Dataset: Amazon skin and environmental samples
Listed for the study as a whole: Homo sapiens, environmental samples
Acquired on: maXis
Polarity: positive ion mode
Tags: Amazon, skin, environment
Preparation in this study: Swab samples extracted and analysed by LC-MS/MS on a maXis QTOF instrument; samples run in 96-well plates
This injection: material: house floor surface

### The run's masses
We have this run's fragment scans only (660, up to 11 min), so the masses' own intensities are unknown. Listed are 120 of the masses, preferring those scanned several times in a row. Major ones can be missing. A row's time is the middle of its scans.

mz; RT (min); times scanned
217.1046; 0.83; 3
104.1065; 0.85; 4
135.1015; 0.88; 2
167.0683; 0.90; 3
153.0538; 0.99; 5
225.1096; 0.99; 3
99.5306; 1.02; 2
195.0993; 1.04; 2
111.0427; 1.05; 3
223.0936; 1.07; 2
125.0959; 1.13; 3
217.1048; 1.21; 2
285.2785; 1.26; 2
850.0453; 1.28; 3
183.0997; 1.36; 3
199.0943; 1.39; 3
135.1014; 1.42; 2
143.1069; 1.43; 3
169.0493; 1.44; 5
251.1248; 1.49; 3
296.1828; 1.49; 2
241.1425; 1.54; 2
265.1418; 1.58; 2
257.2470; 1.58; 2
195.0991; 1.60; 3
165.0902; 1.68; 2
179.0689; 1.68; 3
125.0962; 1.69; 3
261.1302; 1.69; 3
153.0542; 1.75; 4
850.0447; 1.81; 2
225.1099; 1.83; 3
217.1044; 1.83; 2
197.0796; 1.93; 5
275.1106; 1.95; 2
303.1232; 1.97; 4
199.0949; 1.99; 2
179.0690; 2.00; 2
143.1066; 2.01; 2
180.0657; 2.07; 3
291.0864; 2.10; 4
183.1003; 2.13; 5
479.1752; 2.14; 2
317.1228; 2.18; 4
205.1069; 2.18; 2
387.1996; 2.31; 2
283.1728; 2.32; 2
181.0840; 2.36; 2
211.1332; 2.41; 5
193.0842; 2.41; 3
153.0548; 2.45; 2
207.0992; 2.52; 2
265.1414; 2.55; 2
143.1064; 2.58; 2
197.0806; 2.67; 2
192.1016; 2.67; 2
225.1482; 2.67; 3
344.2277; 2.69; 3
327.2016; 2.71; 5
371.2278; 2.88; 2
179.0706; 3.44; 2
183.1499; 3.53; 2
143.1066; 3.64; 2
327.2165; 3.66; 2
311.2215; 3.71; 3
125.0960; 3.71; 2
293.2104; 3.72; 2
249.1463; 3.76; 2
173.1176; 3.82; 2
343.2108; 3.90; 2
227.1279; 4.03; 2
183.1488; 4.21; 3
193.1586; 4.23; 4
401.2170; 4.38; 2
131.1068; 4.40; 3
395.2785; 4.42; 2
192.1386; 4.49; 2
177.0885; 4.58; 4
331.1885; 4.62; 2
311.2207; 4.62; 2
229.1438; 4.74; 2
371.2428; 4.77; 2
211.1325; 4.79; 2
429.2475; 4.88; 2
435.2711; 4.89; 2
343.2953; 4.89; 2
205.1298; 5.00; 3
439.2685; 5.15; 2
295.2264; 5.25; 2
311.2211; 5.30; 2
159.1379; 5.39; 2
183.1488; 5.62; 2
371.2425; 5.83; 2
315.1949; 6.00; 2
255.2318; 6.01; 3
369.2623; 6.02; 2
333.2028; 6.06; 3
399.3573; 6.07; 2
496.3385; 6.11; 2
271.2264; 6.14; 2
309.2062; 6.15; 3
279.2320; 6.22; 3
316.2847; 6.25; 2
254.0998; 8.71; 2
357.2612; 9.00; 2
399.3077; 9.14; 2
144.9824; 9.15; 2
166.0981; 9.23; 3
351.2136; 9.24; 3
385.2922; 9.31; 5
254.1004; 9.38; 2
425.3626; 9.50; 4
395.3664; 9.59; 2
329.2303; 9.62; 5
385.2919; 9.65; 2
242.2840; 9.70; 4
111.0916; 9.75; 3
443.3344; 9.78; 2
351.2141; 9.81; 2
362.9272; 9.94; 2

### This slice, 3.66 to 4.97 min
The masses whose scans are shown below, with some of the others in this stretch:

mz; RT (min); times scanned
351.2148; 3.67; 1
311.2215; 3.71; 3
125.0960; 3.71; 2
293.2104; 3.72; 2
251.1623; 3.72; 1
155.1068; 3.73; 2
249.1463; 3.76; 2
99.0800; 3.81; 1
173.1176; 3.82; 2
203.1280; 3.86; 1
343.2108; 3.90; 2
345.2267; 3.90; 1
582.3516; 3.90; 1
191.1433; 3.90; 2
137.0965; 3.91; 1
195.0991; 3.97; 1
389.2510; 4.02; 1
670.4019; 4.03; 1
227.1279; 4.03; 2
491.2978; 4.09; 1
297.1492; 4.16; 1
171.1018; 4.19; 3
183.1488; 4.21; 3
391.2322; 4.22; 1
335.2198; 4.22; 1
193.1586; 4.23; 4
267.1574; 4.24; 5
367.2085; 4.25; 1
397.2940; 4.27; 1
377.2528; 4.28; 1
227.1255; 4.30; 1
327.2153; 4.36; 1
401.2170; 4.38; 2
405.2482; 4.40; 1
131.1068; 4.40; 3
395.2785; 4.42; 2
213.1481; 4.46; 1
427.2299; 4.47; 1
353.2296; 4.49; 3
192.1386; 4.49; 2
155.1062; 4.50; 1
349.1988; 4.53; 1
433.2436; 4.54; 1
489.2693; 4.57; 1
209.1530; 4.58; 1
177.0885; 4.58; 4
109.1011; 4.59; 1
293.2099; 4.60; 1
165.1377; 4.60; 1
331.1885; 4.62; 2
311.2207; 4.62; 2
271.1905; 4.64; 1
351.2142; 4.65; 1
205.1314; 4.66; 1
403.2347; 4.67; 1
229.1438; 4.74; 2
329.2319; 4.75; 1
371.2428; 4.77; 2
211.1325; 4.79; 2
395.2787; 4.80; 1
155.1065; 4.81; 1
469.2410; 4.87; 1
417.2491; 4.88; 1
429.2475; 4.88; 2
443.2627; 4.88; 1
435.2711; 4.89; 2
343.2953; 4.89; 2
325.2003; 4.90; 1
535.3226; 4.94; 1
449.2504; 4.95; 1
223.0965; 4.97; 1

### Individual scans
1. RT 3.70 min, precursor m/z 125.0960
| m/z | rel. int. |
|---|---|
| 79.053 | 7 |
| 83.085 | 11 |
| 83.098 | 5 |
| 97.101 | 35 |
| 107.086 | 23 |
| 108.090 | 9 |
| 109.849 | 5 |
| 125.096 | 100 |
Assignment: Ion formula C8H13O+; adduct and structure open. Confidence 1.00.
Peak assignments:
- 83.085 = C6H11+ loss of C2H2O
- 97.101 = C7H13+ loss of CO
- 107.086 = C8H11+ loss of H2O
- 125.096 = C8H13O+ precursor

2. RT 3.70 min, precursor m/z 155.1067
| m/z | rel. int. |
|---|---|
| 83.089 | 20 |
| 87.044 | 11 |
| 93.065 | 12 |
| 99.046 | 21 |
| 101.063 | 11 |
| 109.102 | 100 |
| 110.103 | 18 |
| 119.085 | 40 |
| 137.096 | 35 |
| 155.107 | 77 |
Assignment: Ion formula C9H15O2+; adduct and structure open. Confidence 1.00.
Candidates for C9H14O2 [M+H]+, with the chance of each:
- Octahydrocoumarin, trans-(-)-, O=C1CCC2CCCCC2O1, p=23%
- Boschnialactone, CC1CCC2CC(=O)OCC12, p=13%
- 6-ethyl-3-ethylideneoxan-2-one, CC=C1CCC(CC)OC1=O, p=9%
- other, p=55%
Peak assignments:
- 87.044 = C4H7O2+ loss of C5H8
- 109.102 = C8H13+ loss of CH2O2
- 119.085 = C9H11+ loss of 2 H2O
- 137.096 = C9H13O+ loss of H2O
- 155.107 = C9H15O2+ precursor

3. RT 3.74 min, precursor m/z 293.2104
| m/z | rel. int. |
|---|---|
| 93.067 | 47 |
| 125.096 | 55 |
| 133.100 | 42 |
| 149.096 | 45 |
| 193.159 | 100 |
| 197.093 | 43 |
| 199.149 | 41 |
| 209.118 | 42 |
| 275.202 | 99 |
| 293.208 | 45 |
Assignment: Best ion formula, uncertain: C18H29O3+. Confidence 0.79.
Peak assignments:
- 125.096 = C8H13O+
- 133.100 = C10H13+
- 149.096 = C10H13O+
- 193.159 = C13H21O+
- 199.149 = C15H19+
- 209.118 = C12H17O3+ loss of C6H12
- 275.202 = C18H27O2+ loss of H2O
- 293.208 = C18H29O3+ precursor

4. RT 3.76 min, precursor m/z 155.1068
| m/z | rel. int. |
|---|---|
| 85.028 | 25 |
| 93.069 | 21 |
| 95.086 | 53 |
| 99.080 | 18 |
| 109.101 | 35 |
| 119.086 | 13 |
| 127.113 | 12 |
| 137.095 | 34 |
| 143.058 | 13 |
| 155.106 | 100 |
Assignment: Ion formula C9H15O2+; adduct and structure open. Confidence 1.00.
Peak assignments:
- 85.028 = C4H5O2+ loss of C5H10
- 95.086 = C7H11+ loss of C2H4O2
- 99.080 = C6H11O+ loss of C3H4O
- 109.101 = C8H13+ loss of CH2O2
- 119.086 = C9H11+ loss of 2 H2O
- 127.113 = C8H15O+ loss of CO
- 137.095 = C9H13O+ loss of H2O
- 155.106 = C9H15O2+ precursor

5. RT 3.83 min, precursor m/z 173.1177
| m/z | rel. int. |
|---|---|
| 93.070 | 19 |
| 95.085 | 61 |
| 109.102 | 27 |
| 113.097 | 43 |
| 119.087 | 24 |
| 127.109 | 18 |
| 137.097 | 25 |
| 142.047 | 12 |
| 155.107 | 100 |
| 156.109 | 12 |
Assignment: C9H17O3+; most likely C9H16O3 as [M+H]+. No structure assigned. Confidence 0.90.
Peak assignments:
- 93.070 = C7H9+
- 95.085 = C7H11+ loss of C2H6O3
- 109.102 = C8H13+ loss of CH2O2 + H2O
- 137.097 = C9H13O+ loss of 2 H2O
- 155.107 = C9H15O2+ loss of H2O

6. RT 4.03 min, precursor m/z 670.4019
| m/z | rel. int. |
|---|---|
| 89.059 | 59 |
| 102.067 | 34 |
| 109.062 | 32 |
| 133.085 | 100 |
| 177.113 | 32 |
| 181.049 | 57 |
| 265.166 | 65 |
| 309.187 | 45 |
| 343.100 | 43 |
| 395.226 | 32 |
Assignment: Fragments with one fitting formula: 89.059 C4H9O2+.

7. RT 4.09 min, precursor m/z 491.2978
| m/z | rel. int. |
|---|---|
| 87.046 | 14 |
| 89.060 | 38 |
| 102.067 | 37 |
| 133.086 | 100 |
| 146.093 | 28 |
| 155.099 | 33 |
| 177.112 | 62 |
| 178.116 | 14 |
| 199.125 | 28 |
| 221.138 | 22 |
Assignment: Fragments with one fitting formula: 133.086 C6H13O3+, 89.060 C4H9O2+.

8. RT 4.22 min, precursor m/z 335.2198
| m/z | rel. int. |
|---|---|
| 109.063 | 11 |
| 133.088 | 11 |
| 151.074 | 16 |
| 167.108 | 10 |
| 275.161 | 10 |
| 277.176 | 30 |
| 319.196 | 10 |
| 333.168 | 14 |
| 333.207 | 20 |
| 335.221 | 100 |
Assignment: Best ion formula, uncertain: C18H32NaO4+.

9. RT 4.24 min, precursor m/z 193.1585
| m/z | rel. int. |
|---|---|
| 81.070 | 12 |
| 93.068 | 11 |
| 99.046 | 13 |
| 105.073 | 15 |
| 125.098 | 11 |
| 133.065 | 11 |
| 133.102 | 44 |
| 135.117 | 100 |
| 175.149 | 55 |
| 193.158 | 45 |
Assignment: Ion formula C13H21O+; adduct and structure open. Confidence 0.99.
Candidates for C13H20O [M+H]+, with the chance of each:
- beta-ionone, CC(=O)C=CC1=C(C)CCCC1(C)C, p=23%
- Ionone, CC(=O)C=CC1C(C)=CCCC1(C)C, p=12%
- pseudoionone, CC(=O)C=CC=C(C)CCC=C(C)C, p=9%
- Cycloionone, CC1=CC=C2C(C)(C)CCCC2(C)O1, p=8%
- CC(=O)CCC1=C(C)C=CCC1(C)C, p=4%
- other, p=44%
Peak assignments:
- 81.070 = C6H9+
- 133.102 = C10H13+ loss of C3H8O
- 135.117 = C10H15+ loss of C3H6O
- 175.149 = C13H19+ loss of H2O
- 193.158 = C13H21O+ precursor

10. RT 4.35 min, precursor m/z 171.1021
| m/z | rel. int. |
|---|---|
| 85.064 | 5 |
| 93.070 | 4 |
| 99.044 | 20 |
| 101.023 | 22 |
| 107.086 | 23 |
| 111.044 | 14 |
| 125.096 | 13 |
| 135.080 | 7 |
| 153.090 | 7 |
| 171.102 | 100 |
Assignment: Ion formula C9H15O3+; adduct and structure open. Confidence 1.00.
Peak assignments:
- 85.064 = C5H9O+ loss of C4H6O2
- 93.070 = C7H9+ loss of C2H6O3
- 99.044 = C5H7O2+ loss of C4H8O
- 101.023 = C4H5O3+ loss of C5H10
- 107.086 = C8H11+ loss of CH2O2 + H2O
- 111.044 = C6H7O2+ loss of C3H8O
- 125.096 = C8H13O+ loss of CH2O2
- 135.080 = C9H11O+ loss of 2 H2O
- 153.090 = C9H13O2+ loss of H2O
- 171.102 = C9H15O3+ precursor

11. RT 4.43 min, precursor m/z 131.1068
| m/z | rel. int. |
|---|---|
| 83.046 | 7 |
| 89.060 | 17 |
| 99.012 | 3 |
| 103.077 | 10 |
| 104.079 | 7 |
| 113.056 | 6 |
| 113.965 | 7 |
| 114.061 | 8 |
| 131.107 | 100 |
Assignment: C7H15O2+; most likely C7H14O2 as [M+H]+. No structure assigned.

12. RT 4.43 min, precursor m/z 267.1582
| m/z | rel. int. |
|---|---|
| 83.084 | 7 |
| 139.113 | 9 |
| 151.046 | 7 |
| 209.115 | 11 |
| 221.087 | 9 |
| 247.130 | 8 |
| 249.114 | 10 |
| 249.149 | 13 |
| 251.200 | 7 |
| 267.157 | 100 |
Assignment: Best ion formula, uncertain: C15H23O4+. A better scan would help confirm this.

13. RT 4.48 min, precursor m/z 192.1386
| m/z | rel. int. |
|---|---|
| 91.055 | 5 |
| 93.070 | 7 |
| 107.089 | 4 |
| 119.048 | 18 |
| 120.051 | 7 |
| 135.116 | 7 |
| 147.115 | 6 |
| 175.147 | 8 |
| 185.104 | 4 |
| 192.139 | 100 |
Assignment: Ion formula C12H18NO+; adduct and structure open.

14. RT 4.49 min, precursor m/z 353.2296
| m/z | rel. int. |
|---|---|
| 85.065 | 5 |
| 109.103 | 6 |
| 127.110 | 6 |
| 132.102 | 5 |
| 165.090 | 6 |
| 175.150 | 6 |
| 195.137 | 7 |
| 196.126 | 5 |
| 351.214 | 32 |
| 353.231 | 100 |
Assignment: Best ion formula, uncertain: C18H34NaO5+. Another ion of the same compound would help confirm this.

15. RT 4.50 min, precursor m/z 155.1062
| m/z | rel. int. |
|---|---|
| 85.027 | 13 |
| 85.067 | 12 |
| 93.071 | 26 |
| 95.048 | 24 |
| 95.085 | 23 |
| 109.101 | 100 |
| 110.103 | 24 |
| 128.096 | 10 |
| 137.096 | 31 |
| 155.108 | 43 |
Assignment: C9H15O2+; most likely C9H14O2 as [M+H]+. No structure assigned. A better scan would help confirm this. Confidence 0.91.
Candidates for C9H14O2 [M+H]+, with the chance of each:
- 4-methyl-2-propan-2-yl-2,3-dihydropyran-6-one, CC1=CC(=O)OC(C(C)C)C1, p=34%
- 2-nonen-4-olide, CCCCCC1C=CC(=O)O1, p=14%
- 2-butan-2-yl-2,3-dihydropyran-6-one, CCC(C)C1CC=CC(=O)O1, p=3%
- 2-butyl-3-methyl-2H-furan-5-one, CCCCC1OC(=O)C=C1C, p=3%
- 2-(3-methylcyclohexen-1-yl)acetic acid, CC1C=C(CC(=O)O)CCC1, p=3%
- other, p=43%
Peak assignments:
- 93.071 = C7H9+ loss of C2H6O2
- 95.085 = C7H11+ loss of C2H4O2
- 109.101 = C8H13+ loss of CH2O2
- 137.096 = C9H13O+ loss of H2O
- 155.108 = C9H15O2+ precursor

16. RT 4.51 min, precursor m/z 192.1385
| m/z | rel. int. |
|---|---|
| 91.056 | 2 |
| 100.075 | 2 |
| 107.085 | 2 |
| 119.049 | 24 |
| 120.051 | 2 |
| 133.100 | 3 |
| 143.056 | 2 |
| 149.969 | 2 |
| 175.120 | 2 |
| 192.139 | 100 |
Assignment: Ion formula C12H18NO+; adduct and structure open. Confidence 1.00.
Peak assignments:
- 100.075 = C5H10NO+ loss of C7H8
- 107.085 = C8H11+ loss of C4H7NO
- 119.049 = C8H7O+ loss of C4H11N
- 192.139 = C12H18NO+ precursor

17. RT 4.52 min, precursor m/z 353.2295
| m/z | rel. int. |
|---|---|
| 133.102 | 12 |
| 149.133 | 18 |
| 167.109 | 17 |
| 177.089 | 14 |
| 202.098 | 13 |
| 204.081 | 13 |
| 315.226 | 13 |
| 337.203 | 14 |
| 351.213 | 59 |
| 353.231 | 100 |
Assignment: Best ion formula, uncertain: C18H34NaO5+. Another ion of the same compound would help confirm this.

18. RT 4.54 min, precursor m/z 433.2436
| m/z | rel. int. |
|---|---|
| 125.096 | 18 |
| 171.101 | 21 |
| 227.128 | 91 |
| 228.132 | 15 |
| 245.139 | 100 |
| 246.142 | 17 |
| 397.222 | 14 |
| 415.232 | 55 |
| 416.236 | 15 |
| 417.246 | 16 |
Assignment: Best ion formula, uncertain: C21H37O9+.
Peak assignments:
- 125.096 = C8H13O+
- 171.101 = C9H15O3+
- 227.128 = C12H19O4+
- 245.139 = C12H21O5+
- 397.222 = C21H33O7+ loss of 2 H2O
- 415.232 = C21H35O8+ loss of H2O

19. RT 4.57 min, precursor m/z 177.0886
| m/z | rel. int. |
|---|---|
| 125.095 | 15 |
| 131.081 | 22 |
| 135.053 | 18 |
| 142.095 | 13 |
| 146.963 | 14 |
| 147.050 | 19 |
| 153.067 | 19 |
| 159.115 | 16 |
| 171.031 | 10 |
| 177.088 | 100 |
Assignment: Appears at about the same time as scan 15, and together they fit one molecule, C9H14O2, as [M+H]+ there and [M+Na]+ here. That would make the ion C9H14NaO2+.

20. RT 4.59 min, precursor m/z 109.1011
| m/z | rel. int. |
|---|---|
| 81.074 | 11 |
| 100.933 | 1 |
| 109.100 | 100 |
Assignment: Best ion formula, uncertain: C8H13+. May be an in-source fragment.

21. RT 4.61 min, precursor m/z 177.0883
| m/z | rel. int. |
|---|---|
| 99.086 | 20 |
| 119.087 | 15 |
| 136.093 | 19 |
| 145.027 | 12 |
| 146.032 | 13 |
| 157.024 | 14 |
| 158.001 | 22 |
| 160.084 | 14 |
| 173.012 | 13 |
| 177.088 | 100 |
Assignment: Comes out with scan 15, and together they fit one molecule, C9H14O2, as [M+H]+ there and [M+Na]+ here. That would make the ion C9H14NaO2+.

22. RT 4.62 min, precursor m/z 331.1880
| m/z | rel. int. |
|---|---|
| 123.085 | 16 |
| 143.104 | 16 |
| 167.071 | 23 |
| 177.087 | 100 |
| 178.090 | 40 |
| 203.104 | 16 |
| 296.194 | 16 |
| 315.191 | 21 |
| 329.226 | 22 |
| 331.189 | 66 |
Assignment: Best ion formula, uncertain: C18H28NaO4+.

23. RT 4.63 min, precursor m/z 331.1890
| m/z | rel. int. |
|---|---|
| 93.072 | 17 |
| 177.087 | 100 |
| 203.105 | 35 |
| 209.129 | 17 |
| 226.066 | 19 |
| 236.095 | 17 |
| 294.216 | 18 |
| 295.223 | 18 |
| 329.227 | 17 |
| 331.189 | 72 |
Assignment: Best ion formula, uncertain: C15H27N2O6+. The call may need more than this one scan.

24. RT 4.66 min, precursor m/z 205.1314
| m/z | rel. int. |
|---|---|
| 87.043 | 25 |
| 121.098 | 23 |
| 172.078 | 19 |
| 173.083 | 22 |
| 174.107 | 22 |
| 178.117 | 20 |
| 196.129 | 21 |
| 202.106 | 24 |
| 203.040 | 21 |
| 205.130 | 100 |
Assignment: Best ion formula, uncertain: C10H18N2NaO+. Another ion of the same compound would help confirm this. Much of the strong signal is not assigned to this ion.

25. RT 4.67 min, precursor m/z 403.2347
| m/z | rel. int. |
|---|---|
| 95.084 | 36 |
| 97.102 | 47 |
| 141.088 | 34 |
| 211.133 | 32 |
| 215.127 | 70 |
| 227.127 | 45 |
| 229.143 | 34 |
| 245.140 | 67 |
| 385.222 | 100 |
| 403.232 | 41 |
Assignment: Fragments with one fitting formula: 97.102 C7H13+. Ranked ion formulas (unconfirmed): C21H31N4O4+ 0.22.

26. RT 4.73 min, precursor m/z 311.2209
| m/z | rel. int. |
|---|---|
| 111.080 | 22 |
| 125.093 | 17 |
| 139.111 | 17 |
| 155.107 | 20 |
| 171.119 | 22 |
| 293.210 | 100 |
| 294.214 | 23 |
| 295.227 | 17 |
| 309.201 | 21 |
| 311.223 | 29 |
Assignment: Ion formula C18H31O4+; adduct and structure open. A better scan would help confirm this.

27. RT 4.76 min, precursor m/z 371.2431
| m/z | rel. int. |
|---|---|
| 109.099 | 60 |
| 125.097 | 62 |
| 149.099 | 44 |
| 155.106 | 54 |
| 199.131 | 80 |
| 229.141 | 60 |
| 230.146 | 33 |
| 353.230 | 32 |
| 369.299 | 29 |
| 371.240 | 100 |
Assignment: Best ion formula, uncertain: C20H35O6+. Much of the strong signal is not assigned to this ion.

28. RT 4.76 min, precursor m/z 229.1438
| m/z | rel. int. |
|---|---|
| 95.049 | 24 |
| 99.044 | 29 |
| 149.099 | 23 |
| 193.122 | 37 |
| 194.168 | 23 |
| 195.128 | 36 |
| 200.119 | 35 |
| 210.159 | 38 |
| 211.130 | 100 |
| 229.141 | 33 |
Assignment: Best ion formula, uncertain: C12H21O4+. Much of the strong signal is not assigned to this ion.

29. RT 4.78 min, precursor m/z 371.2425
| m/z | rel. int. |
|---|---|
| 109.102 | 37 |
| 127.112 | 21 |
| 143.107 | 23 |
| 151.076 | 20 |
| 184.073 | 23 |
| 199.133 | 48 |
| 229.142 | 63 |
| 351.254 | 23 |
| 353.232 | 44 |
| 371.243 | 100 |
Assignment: Best formula C20H34O6 as [M+H]+; not identified further.
Peak assignments:
- 109.102 = C8H13+
- 127.112 = C8H15O+
- 143.107 = C8H15O2+
- 151.076 = C9H11O2+
- 199.133 = C11H19O3+
- 229.142 = C12H21O4+
- 353.232 = C20H33O5+ loss of H2O
- 371.243 = C20H35O6+ precursor

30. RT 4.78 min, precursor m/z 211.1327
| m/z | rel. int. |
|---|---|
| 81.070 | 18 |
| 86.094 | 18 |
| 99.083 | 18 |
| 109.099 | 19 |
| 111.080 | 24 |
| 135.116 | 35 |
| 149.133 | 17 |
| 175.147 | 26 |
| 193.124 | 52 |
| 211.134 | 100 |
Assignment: Ion formula C12H19O3+; adduct and structure open. A better scan would help confirm this. Much of the strong signal is not assigned to this ion.

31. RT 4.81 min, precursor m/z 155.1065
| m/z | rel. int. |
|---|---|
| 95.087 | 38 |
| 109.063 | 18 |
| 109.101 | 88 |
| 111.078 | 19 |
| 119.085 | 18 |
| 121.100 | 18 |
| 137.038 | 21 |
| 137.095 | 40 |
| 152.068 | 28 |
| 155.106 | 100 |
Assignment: Ion formula C9H15O2+; adduct and structure open.

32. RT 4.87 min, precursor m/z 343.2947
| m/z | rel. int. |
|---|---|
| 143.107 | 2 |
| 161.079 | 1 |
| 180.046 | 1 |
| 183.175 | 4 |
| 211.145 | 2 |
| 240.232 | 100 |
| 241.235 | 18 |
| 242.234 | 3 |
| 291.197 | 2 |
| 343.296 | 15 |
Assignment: Ion formula C19H39N2O3+; adduct and structure open. Confidence 1.00.
Peak assignments:
- 240.232 = C15H30NO+
- 343.296 = C19H39N2O3+ precursor

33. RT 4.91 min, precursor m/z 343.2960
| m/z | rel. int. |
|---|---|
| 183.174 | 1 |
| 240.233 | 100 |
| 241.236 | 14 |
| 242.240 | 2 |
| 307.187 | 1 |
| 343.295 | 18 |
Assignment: Ion formula C19H39N2O3+; adduct and structure open. Confidence 1.00.
Peak assignments:
- 240.233 = C15H30NO+
- 343.295 = C19H39N2O3+ precursor

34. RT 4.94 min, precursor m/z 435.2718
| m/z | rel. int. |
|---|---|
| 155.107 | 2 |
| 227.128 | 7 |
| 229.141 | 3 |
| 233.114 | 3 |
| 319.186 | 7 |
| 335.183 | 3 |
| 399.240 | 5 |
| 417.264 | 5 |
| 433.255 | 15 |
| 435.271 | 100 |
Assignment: Best ion formula, uncertain: C23H40NaO6+. The call may need more than this one scan.

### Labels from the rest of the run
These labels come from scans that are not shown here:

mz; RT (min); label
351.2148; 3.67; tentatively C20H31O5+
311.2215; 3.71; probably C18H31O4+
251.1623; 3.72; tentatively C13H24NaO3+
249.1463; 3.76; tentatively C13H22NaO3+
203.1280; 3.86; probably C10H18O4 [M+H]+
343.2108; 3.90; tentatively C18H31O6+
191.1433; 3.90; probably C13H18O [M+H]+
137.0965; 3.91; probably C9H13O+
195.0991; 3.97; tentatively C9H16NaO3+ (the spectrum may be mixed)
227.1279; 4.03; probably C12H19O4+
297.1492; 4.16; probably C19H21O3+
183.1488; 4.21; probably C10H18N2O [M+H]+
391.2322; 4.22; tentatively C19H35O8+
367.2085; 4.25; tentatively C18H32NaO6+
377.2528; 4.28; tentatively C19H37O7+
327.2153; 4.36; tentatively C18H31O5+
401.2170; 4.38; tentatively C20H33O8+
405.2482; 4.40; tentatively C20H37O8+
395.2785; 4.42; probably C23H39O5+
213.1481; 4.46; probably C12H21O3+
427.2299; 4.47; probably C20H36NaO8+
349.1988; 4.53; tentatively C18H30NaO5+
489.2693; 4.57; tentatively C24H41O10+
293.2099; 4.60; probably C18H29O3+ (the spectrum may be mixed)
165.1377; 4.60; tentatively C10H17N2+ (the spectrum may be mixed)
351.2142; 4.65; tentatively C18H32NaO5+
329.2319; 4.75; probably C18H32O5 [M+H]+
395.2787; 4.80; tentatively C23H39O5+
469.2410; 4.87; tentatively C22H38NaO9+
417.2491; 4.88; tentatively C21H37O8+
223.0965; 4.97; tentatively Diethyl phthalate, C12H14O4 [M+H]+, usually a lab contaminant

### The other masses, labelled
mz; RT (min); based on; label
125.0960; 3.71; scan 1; C8H13O+
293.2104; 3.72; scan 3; tentatively C18H29O3+
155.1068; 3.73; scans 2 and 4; C9H15O2+
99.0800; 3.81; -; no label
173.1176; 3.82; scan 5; probably C9H16O3 [M+H]+
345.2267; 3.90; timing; probably [2M+H]+ of the molecule that gives 173.1176 (C9H16O3)
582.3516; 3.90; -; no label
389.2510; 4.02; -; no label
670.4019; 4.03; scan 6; no label
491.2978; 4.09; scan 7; no label
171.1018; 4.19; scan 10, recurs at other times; C9H15O3+ (perhaps background, or a peak's tail)
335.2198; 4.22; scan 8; tentatively C18H32NaO4+
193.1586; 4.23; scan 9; C13H21O+
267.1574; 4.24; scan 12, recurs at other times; tentatively C15H23O4+ (perhaps background, or a peak's tail)
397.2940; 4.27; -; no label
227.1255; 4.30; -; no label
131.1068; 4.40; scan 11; probably C7H14O2 [M+H]+
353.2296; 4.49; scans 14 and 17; tentatively C18H34NaO5+
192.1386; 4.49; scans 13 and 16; probably C12H18NO+
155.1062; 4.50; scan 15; probably C9H14O2 [M+H]+
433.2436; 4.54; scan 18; tentatively C21H37O9+
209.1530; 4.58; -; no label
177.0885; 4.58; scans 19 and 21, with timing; probably [M+Na]+ of the molecule that gives 155.1062 (C9H14O2)
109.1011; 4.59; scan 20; tentatively C8H13+
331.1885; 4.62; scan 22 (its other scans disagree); tentatively C18H28NaO4+
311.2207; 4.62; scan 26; probably C18H31O4+
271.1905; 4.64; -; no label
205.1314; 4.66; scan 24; tentatively C10H18N2NaO+ (the spectrum may be mixed)
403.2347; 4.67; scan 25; no label
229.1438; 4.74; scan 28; tentatively C12H21O4+ (the spectrum may be mixed)
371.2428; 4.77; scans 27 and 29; probably C20H34O6 [M+H]+
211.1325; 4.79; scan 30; probably C12H19O3+ (the spectrum may be mixed)
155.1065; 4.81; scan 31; probably C9H15O2+
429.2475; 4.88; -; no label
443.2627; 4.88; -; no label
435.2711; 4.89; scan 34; tentatively C23H40NaO6+
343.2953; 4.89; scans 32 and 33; C19H39N2O3+
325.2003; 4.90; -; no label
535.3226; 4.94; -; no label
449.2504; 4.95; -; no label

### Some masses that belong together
- At 3.82 min, 2 masses probably come from one molecule, C9H16O3: 173.1176 [M+H]+ and 345.2267 [2M+H]+.
- At 4.50 min, 2 masses probably come from one molecule, C9H14O2: 155.1062 [M+H]+ and 177.0885 [M+Na]+.